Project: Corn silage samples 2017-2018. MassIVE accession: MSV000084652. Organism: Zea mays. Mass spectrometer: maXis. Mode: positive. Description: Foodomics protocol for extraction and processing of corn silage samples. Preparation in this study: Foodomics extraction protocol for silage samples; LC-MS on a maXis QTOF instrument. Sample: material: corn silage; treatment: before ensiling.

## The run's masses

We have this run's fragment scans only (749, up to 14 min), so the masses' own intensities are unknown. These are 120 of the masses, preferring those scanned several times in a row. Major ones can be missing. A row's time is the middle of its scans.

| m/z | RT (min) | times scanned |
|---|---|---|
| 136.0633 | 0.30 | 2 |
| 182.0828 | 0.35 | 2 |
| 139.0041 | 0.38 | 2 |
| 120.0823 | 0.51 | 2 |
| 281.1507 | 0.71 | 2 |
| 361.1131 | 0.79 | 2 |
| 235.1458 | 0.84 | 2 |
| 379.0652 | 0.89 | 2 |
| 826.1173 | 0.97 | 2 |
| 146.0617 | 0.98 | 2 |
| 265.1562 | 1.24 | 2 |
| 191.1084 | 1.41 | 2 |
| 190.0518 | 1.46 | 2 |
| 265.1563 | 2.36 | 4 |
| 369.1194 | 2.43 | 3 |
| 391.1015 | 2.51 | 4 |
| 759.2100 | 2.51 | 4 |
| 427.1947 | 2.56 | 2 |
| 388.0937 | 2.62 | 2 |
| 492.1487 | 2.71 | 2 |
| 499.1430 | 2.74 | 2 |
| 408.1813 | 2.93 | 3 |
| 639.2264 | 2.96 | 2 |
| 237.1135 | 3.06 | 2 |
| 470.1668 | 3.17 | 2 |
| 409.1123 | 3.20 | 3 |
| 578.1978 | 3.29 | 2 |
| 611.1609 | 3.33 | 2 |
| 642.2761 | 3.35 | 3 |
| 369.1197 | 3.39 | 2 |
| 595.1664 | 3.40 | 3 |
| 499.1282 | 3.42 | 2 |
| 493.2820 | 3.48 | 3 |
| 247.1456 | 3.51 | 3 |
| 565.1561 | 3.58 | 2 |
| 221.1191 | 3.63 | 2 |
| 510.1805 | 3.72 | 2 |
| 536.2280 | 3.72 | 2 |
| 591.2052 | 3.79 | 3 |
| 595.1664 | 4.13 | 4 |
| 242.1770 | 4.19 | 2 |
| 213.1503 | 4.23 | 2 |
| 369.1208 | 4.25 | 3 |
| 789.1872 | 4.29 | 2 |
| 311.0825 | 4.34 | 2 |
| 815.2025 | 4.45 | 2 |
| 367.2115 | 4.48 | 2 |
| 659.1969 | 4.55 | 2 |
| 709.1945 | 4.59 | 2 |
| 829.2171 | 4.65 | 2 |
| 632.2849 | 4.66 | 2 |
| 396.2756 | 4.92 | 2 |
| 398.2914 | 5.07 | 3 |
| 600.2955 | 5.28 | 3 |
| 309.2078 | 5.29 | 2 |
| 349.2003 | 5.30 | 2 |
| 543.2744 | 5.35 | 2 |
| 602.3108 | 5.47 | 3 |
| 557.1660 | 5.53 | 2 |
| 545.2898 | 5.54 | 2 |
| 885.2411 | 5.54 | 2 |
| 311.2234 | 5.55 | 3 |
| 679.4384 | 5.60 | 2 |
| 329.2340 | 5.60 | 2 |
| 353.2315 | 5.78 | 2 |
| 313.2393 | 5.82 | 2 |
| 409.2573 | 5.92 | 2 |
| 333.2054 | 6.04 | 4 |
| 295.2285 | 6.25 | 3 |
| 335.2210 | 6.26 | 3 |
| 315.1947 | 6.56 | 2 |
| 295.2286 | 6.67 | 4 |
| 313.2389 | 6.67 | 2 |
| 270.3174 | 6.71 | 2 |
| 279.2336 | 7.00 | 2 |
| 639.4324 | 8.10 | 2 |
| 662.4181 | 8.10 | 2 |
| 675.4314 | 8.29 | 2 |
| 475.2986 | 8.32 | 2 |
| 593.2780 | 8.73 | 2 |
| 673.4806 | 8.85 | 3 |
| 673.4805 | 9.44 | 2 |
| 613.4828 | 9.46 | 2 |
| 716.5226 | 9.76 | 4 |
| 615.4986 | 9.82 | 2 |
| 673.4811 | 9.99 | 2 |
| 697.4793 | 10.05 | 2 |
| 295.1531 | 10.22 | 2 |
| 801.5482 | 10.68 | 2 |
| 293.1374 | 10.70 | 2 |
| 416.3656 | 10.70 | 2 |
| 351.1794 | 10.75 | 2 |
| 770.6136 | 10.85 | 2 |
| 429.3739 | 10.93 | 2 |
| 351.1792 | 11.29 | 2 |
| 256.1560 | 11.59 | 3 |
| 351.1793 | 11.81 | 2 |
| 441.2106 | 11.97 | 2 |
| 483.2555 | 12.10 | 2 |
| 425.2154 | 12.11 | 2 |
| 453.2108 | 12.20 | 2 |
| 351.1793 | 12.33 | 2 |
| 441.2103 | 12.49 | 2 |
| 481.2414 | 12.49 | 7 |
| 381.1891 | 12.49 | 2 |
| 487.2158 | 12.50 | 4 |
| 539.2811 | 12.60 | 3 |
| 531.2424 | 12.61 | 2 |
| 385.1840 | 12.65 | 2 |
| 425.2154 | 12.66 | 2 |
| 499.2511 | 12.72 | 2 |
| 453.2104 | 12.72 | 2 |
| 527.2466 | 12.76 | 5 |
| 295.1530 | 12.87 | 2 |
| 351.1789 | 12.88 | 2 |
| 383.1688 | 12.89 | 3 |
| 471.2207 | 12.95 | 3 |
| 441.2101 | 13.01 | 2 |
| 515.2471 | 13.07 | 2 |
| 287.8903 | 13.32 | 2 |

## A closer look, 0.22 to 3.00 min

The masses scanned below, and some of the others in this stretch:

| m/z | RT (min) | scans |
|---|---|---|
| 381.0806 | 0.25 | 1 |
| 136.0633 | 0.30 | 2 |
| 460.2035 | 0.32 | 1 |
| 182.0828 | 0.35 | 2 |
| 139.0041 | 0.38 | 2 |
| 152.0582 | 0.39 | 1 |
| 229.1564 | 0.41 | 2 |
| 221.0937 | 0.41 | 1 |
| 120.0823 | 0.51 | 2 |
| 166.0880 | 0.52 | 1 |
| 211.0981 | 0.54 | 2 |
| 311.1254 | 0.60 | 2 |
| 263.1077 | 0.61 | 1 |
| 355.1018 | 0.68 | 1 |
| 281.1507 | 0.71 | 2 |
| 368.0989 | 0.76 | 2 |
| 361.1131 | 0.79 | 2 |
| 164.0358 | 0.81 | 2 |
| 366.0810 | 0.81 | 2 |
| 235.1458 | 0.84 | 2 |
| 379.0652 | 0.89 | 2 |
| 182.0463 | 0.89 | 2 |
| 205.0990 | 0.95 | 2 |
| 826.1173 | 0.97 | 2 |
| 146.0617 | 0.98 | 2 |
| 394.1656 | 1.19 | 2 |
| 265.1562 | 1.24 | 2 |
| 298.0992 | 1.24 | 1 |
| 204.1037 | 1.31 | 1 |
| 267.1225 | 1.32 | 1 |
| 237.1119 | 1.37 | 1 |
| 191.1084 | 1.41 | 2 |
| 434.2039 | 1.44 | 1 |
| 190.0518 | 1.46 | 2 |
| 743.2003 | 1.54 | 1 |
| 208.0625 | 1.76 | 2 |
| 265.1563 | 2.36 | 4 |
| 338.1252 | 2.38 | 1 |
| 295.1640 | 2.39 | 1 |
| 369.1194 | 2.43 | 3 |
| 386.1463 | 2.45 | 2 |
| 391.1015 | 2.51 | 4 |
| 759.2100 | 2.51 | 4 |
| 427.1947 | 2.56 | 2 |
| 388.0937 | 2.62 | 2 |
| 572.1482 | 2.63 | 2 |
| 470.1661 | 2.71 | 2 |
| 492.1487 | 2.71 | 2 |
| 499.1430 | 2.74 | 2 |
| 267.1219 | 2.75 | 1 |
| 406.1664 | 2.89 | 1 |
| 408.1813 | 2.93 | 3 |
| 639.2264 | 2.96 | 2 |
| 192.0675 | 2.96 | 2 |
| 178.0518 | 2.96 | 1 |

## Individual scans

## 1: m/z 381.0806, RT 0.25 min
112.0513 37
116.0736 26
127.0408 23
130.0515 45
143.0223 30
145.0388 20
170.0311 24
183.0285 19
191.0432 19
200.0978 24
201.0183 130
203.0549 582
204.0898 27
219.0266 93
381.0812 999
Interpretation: Tentative composition C15H18NaO10+.
Assigned peaks: m/z 127.0408 C6H7O3+; m/z 201.0183 C9H6NaO4+; m/z 219.0266 C9H8NaO5+; m/z 381.0812 C15H18NaO10+ precursor

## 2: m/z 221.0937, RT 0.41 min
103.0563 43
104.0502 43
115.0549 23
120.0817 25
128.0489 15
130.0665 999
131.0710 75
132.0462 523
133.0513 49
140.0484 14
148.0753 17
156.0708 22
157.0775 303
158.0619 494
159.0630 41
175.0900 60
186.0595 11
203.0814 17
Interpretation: Tentatively Oxindolylalanine, NC(CC1C(=O)Nc2ccccc21)C(=O)O (C11H12N2O3, [M+H]+).
Assigned peaks: m/z 103.0563 C8H7+; m/z 104.0502 C7H6N+; m/z 130.0665 C9H8N+ (loss of C2H5NO3); m/z 132.0462 C8H6NO+ (loss of C3H7NO2); m/z 157.0775 C10H9N2+ (loss of CH2O2 + H2O); m/z 158.0619 C10H8NO+ (loss of CH5NO2); m/z 175.0900 C10H11N2O+ (loss of CH2O2)
Ranked candidates for C11H12N2O3 [M+H]+: 0.56 Oxindolylalanine, NC(CC1C(=O)Nc2ccccc21)C(=O)O; 0.03 2-amino-3-(3-hydroxyindol-3-yl)propanoic acid, NC(CC1(O)C=Nc2ccccc21)C(=O)O; 0.03 NC1CC2(O)C(O)c3ccccc3N2C1=O (in silico); 0.38 not listed

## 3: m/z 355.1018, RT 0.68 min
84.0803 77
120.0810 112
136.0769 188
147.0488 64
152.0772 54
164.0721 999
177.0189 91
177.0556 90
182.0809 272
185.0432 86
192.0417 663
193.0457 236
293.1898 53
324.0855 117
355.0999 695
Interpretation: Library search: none. Candidate ion formulas, none certain: C12H23N2O6S2+, score 0.11. Fragments with one fitting formula: 84.0803 C5H10N+.

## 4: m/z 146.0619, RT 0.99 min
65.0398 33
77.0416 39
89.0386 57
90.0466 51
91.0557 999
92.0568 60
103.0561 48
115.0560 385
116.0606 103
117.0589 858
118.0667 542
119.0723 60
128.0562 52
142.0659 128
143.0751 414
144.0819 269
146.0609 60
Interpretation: The ion is C9H8NO+. Likely class: Indoles and derivatives. A better scan would help confirm this.
Assigned peaks: m/z 89.0386 C7H5+ (loss of C2H3NO); m/z 91.0557 C7H7+ (loss of C2HNO); m/z 103.0561 C8H7+ (loss of HNCO); m/z 118.0667 C8H8N+ (loss of CO); m/z 146.0609 C9H8NO+ precursor

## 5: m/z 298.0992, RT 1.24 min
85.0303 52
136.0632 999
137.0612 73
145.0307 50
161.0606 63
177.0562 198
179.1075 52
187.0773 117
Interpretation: Tentatively 5'-methylthioadenosine, CSCC1OC(n2cnc3c(N)ncnc32)C(O)C1O (C11H15N5O3S, [M+H]+).
Assigned peaks: m/z 85.0303 C4H5O2+; m/z 136.0632 C5H6N5+; m/z 137.0612 C8H9O2+
Ranked candidates for C11H15N5O3S [M+H]+: 0.56 5'-methylthioadenosine, CSCC1OC(n2cnc3c(N)ncnc32)C(O)C1O; 0.04 CSC1C(O)C(CO)OC1n1cnc2c(N)ncnc21; 0.40 not listed

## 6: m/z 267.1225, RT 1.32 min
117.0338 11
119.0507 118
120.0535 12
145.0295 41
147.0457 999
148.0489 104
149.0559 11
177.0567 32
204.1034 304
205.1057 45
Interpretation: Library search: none. Candidate ion formulas, none certain: C14H19O5+, score 0.50.

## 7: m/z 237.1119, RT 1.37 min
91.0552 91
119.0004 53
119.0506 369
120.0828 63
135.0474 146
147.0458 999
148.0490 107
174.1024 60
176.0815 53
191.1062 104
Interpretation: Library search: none. Formula: undetermined. Precursor loses CH2O2 to 191.1062.

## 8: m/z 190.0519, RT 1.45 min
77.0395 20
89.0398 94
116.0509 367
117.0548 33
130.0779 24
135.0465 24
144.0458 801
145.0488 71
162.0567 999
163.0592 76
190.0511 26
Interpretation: Likely Kynurenic acid, O=C(O)c1cc(=O)c2ccccc2[nH]1 (C10H7NO3, [M+H]+). Likely class: Quinolines and derivatives.
Assigned peaks: m/z 89.0398 C7H5+; m/z 116.0509 C8H6N+ (loss of C2H2O3); m/z 144.0458 C9H6NO+ (loss of CH2O2); m/z 162.0567 C9H8NO2+ (loss of CO); m/z 190.0511 C10H8NO3+ precursor
Ranked candidates for C10H7NO3 [M+H]+: 0.78 Kynurenic acid, O=C(O)c1cc(=O)c2ccccc2[nH]1; 0.05 8-hydroxy-2-quinolinecarboxylic acid, O=C(O)c1ccc2cccc(O)c2n1; 0.17 not listed

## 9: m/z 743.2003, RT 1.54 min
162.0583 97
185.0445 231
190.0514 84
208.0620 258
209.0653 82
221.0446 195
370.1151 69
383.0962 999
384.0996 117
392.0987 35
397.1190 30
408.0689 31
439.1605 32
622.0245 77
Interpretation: Tentative composition C30H40NaO20+.

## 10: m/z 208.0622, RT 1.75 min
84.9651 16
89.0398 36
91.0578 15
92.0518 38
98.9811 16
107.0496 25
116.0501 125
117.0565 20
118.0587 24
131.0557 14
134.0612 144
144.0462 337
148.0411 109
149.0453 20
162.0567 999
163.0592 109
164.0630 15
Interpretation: Likely formula C10H9NO4 ([M+H]+, ion C10H10NO4+). A better scan would help confirm this.
Assigned peaks: m/z 116.0501 C8H6N+ (loss of C2H4O4); m/z 134.0612 C8H8NO+ (loss of C2H2O3); m/z 144.0462 C9H6NO+ (loss of CH2O2 + H2O); m/z 148.0411 C8H6NO2+ (loss of C2H4O2); m/z 162.0567 C9H8NO2+ (loss of CH2O2)
Ranked candidates for C10H9NO4 [M+H]+: 0.12 2-(7-hydroxy-2-oxo-1,3-dihydroindol-3-yl)acetic acid, O=C(O)CC1C(=O)Nc2c(O)cccc21; 0.04 2-(6-hydroxy-2-oxo-1,3-dihydroindol-3-yl)acetic acid, O=C(O)CC1C(=O)Nc2cc(O)ccc21; 0.03 2-(5-hydroxy-2-oxo-1,3-dihydroindol-3-yl)acetic acid, O=C(O)CC1C(=O)Nc2ccc(O)cc21 (in silico); 0.81 not listed

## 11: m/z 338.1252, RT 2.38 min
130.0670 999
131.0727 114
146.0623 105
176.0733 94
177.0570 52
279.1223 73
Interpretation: Tentatively 1-DL-(Indole-3-acetyl)-myo-inositol, O=C(Cc1c[nH]c2ccccc12)OC1C(O)C(O)C(O)C(O)C1O or a related isomer (C16H19NO7, [M+H]+).
Assigned peaks: m/z 130.0670 C9H8N+; m/z 146.0623 C9H8NO+; m/z 176.0733 C10H10NO2+; m/z 177.0570 C10H9O3+
Ranked candidates for C16H19NO7 [M+H]+: 0.14 1-DL-(Indole-3-acetyl)-myo-inositol, O=C(Cc1c[nH]c2ccccc12)OC1C(O)C(O)C(O)C(O)C1O; 0.14 Iaa-glucose, O=C(Cc1c[nH]c2ccccc12)OC1OC(CO)C(O)C(O)C1O; 0.72 not listed

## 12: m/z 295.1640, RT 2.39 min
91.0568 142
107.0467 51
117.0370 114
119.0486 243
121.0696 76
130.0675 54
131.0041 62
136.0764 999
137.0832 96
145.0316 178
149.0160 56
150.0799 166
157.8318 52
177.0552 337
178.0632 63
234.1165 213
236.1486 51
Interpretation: Tentatively H-Tyr-Leu-OH, CC(C)CC(NC(=O)C(N)Cc1ccc(O)cc1)C(=O)O or a related isomer (C15H22N2O4, [M+H]+). A better scan would help confirm this.
Assigned peaks: m/z 91.0568 C7H7+; m/z 107.0467 C2H7N2O3+; m/z 119.0486 C8H7O+; m/z 130.0675 C9H8N+; m/z 136.0764 C8H10NO+; m/z 137.0832 C5H13O4+; m/z 145.0316 C9H5O2+; m/z 177.0552 C10H9O3+; m/z 234.1165 C13H16NO3+ (loss of C2H7NO)
Ranked candidates for C15H22N2O4 [M+H]+: 0.29 H-Tyr-Leu-OH, CC(C)CC(NC(=O)C(N)Cc1ccc(O)cc1)C(=O)O; 0.07 H-Tyr-Ile-OH, CCC(C)C(NC(=O)C(N)Cc1ccc(O)cc1)C(=O)O; 0.64 not listed

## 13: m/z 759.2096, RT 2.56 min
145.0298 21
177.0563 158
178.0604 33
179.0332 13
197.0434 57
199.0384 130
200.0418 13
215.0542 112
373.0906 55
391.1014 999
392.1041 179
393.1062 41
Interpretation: The ion is C34H40NaO18+.
Assigned peaks: m/z 177.0563 C10H9O3+; m/z 197.0434 C7H10NaO5+; m/z 199.0384 C10H8NaO3+; m/z 215.0542 C7H12NaO6+

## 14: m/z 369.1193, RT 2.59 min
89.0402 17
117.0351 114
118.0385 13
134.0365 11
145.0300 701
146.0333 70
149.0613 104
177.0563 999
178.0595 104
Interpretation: Tentatively 3-O-Feruloylquinic acid, COc1cc(C=CC(=O)OC2CC(O)(C(=O)O)CC(O)C2O)ccc1O (C17H20O9, [M+H]+).
Assigned peaks: m/z 117.0351 C8H5O+; m/z 145.0300 C9H5O2+; m/z 149.0613 C9H9O2+; m/z 177.0563 C10H9O3+
Ranked candidates for C17H20O9 [M+H]+: 0.60 3-O-Feruloylquinic acid, COc1cc(C=CC(=O)OC2CC(O)(C(=O)O)CC(O)C2O)ccc1O; 0.08 COc1ccc(C=CC(=O)OC2CC(O)(C(=O)O)CC(O)C2O)cc1O; 0.04 4-Feruloylquinic acid, COc1cc(C=CC(=O)OC2C(O)CC(O)(C(=O)O)CC2O)ccc1O; 0.28 not listed

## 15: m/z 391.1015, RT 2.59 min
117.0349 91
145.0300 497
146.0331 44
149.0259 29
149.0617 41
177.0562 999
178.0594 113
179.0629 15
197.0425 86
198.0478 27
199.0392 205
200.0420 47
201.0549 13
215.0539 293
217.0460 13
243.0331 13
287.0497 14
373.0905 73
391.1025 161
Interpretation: Comes out with scan 14, and together they fit one molecule, C17H20O9, as [M+H]+ there and [M+Na]+ here. C17H20O9, [M+Na]+: 3-O-Feruloylquinic acid or an isomer (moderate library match). COc1cc(C=CC(=O)OC2CC(O)(C(=O)O)CC(O)C2O)ccc1O The isomer 4-Feruloylquinic acid (COc1cc(C=CC(=O)OC2C(O)CC(O)(C(=O)O)CC2O)ccc1O) fits about as well.
Assigned peaks: m/z 117.0349 C8H5O+; m/z 145.0300 C9H5O2+; m/z 149.0617 C9H9O2+; m/z 373.0905 C17H18NaO8+ (loss of H2O); m/z 391.1025 C17H20NaO9+ precursor

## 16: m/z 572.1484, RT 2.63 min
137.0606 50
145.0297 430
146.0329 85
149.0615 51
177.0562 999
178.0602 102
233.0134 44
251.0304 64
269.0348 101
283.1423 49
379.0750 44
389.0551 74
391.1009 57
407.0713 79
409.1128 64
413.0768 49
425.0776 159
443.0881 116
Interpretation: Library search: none. Formula: undetermined.

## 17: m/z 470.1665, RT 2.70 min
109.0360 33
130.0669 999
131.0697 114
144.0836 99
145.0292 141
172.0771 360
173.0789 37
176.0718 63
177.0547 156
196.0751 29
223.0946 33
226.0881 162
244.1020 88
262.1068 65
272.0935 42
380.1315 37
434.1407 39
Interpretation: Likely formula C21H27NO11 ([M+H]+, ion C21H28NO11+).
Assigned peaks: m/z 130.0669 C9H8N+; m/z 144.0836 C10H10N+; m/z 145.0292 C9H5O2+; m/z 172.0771 C11H10NO+; m/z 176.0718 C10H10NO2+; m/z 177.0547 C10H9O3+; m/z 226.0881 C14H12NO2+; m/z 244.1020 C14H14NO3+; m/z 272.0935 C15H14NO4+
Ranked candidates for C21H27NO11 [M+H]+: 0.09 O=C(Cc1cn(C2OC(CO)C(O)C2O)c2ccccc12)OCC1OC(O)C(O)C(O)C1O (in silico); 0.04 O=C(O)Cc1cn(C2OCC(O)C(O)C2OC2OC(CO)C(O)C(O)C2O)c2ccccc12; 0.03 O=C(Cc1cn(C2OC(CO)C(O)C2O)c2ccccc12)OC1OC(CO)C(O)C(O)C1O (in silico); 0.84 not listed

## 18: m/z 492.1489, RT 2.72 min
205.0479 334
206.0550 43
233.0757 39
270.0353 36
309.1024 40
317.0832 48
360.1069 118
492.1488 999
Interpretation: Elutes with scan 17, and together they fit one molecule, C21H27NO11, as [M+H]+ there and [M+Na]+ here. So this ion is probably C21H27NNaO11+.
Assigned peaks: m/z 205.0479 C9H10NaO4+; m/z 309.1024 C15H17O7+; m/z 360.1069 C16H19NNaO7+; m/z 492.1488 C21H27NNaO11+ precursor

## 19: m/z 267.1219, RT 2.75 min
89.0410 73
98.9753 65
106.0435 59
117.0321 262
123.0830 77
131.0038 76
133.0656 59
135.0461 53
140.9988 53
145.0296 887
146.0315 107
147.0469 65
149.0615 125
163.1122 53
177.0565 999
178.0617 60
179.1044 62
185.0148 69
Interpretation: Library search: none. Formula: undetermined.

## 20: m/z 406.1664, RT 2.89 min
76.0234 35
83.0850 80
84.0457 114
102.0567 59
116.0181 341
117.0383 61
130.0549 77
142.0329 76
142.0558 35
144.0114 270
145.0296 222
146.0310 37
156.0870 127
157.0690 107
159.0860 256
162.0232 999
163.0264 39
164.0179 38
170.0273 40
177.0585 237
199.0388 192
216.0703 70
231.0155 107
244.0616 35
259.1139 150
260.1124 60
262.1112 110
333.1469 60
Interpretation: Tentative composition C16H28N3O7S+.
Assigned peaks: m/z 83.0850 C6H11+; m/z 84.0457 C4H6NO+; m/z 102.0567 C4H8NO2+; m/z 116.0181 C4H6NOS+; m/z 117.0383 C5H9OS+; m/z 142.0329 C6H8NOS+; m/z 145.0296 C9H5O2+; m/z 156.0870 C8H14NS+; m/z 157.0690 C8H13OS+; m/z 159.0860 C8H15OS+; m/z 162.0232 C5H8NO3S+; m/z 259.1139 C11H19N2O3S+; m/z 260.1124 C15H18NOS+
Ranked candidates for C16H27N3O7S [M+H]+: 0.09 CCCC(CC=O)SCC(NC(=O)CCC(N)C(=O)O)C(=O)NCC(=O)O; 0.08 CCC(CC(C)=O)SCC(NC(=O)CCC(N)C(=O)O)C(=O)NCC(=O)O; 0.06 CCC(=O)CC(C)SCC(NC(=O)CCC(N)C(=O)O)C(=O)NCC(=O)O; 0.77 not listed

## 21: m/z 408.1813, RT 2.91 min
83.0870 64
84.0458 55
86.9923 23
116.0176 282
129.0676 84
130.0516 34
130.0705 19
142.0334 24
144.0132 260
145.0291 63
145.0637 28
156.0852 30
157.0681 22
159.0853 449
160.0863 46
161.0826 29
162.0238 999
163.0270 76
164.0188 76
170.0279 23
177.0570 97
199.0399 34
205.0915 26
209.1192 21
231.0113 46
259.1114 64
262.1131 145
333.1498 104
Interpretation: Likely formula C16H29N3O7S ([M+H]+, ion C16H30N3O7S+). Likely class: Carboxylic acids and derivatives.
Assigned peaks: m/z 83.0870 C6H11+; m/z 84.0458 C4H6NO+; m/z 116.0176 C4H6NOS+; m/z 129.0676 C5H9N2O2+; m/z 144.0132 C5H6NO2S+; m/z 145.0291 C9H5O2+; m/z 159.0853 C8H15OS+; m/z 162.0238 C5H8NO3S+; m/z 164.0188 C8H6NOS+; m/z 177.0570 C10H9O3+; m/z 333.1498 C14H25N2O5S+ (loss of C2H5NO2)

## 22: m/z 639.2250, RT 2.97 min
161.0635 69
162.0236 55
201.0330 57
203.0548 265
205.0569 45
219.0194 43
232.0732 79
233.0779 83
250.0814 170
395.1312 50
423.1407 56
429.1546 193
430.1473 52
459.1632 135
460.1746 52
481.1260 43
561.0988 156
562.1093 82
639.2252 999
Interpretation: Likely formula C28H40O15 ([M+Na]+, ion C28H40NaO15+). A better scan would help confirm this.
Assigned peaks: m/z 203.0548 C6H12NaO6+; m/z 395.1312 C17H24NaO9+; m/z 423.1407 C13H27O15+; m/z 429.1546 C21H26NaO8+; m/z 459.1632 C22H28NaO9+
Ranked candidates for C28H40O15 [M+Na]+: 0.13 COc1cc(C(OC2OC(CO)C(O)C(O)C2O)C(CO)Oc2c(OC)cc(CC(O)CO)cc2OC)cc(OC)c1O (in silico); 0.87 not listed

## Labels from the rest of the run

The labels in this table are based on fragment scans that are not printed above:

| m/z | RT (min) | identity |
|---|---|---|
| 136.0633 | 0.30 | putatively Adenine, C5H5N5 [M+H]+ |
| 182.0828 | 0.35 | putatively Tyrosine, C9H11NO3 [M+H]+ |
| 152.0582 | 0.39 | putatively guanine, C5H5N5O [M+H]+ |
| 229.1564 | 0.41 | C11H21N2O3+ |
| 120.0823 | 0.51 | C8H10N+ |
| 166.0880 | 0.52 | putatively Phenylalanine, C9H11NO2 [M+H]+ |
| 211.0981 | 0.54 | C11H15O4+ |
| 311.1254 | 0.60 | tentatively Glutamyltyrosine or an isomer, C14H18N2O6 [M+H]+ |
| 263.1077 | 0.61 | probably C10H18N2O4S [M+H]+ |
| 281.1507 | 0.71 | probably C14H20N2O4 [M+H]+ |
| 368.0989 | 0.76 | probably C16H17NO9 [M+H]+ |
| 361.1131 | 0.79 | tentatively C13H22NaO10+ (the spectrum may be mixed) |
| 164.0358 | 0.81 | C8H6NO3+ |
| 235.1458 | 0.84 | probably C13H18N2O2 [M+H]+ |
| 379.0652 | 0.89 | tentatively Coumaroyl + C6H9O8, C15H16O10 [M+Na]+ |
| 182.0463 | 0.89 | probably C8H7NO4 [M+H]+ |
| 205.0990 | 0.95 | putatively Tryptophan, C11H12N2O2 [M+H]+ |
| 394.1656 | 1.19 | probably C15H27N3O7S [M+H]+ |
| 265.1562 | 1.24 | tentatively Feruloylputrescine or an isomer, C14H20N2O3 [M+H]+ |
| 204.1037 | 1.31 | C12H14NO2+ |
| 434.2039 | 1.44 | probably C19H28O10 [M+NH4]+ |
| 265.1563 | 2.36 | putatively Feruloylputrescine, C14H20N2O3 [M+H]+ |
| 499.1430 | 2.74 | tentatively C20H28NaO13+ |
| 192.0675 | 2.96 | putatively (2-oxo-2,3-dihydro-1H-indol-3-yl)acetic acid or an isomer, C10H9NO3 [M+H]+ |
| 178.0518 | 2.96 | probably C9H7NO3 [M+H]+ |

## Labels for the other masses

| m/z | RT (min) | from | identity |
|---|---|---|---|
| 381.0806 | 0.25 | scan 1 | tentatively C15H18NaO10+ |
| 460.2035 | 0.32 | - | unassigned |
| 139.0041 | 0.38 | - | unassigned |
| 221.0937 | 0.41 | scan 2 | tentatively Oxindolylalanine, C11H12N2O3 [M+H]+ |
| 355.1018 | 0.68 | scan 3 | unassigned |
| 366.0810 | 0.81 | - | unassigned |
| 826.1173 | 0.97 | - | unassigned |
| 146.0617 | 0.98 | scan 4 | probably C9H8NO+ |
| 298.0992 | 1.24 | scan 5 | tentatively 5'-methylthioadenosine, C11H15N5O3S [M+H]+ |
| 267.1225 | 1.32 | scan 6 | unassigned |
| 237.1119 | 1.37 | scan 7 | unassigned |
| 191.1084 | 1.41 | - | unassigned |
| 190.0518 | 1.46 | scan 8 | likely Kynurenic acid, C10H7NO3 [M+H]+ |
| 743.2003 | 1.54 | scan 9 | tentatively C30H40NaO20+ |
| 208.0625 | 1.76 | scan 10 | probably C10H9NO4 [M+H]+ |
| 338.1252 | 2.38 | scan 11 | tentatively 1-DL-(Indole-3-acetyl)-myo-inositol or an isomer, C16H19NO7 [M+H]+ |
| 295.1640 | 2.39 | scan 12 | tentatively H-Tyr-Leu-OH or an isomer, C15H22N2O4 [M+H]+ |
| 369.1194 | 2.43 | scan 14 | tentatively 3-O-Feruloylquinic acid, C17H20O9 [M+H]+ |
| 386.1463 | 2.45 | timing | probably [M+NH4]+ of the molecule that gives 369.1194 (tentatively 3-O-Feruloylquinic acid) |
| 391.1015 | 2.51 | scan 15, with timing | probably [M+Na]+ of the molecule that gives 369.1194 (tentatively 3-O-Feruloylquinic acid) |
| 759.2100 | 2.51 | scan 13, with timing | probably [2M+Na]+ of the molecule that gives 369.1194 (tentatively 3-O-Feruloylquinic acid) |
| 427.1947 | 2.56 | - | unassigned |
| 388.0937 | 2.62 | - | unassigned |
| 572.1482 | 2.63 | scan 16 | unassigned |
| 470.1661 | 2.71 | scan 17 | probably C21H27NO11 [M+H]+ |
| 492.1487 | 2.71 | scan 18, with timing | probably [M+Na]+ of the molecule that gives 470.1661 (C21H27NO11) |
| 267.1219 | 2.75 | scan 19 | unassigned |
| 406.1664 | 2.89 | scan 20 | tentatively C16H28N3O7S+ |
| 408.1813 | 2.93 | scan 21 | probably C16H29N3O7S [M+H]+ |
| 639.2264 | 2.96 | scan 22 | probably C28H40O15 [M+Na]+ |

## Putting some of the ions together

- At 2.43 min, 4 masses probably come from one molecule, tentatively 3-O-Feruloylquinic acid (C17H20O9): 369.1194 [M+H]+, 391.1015 [M+Na]+, 386.1463 [M+NH4]+ and 759.2100 [2M+Na]+.
- At 2.71 min, 2 masses probably come from one molecule, C21H27NO11: 470.1661 [M+H]+ and 492.1487 [M+Na]+.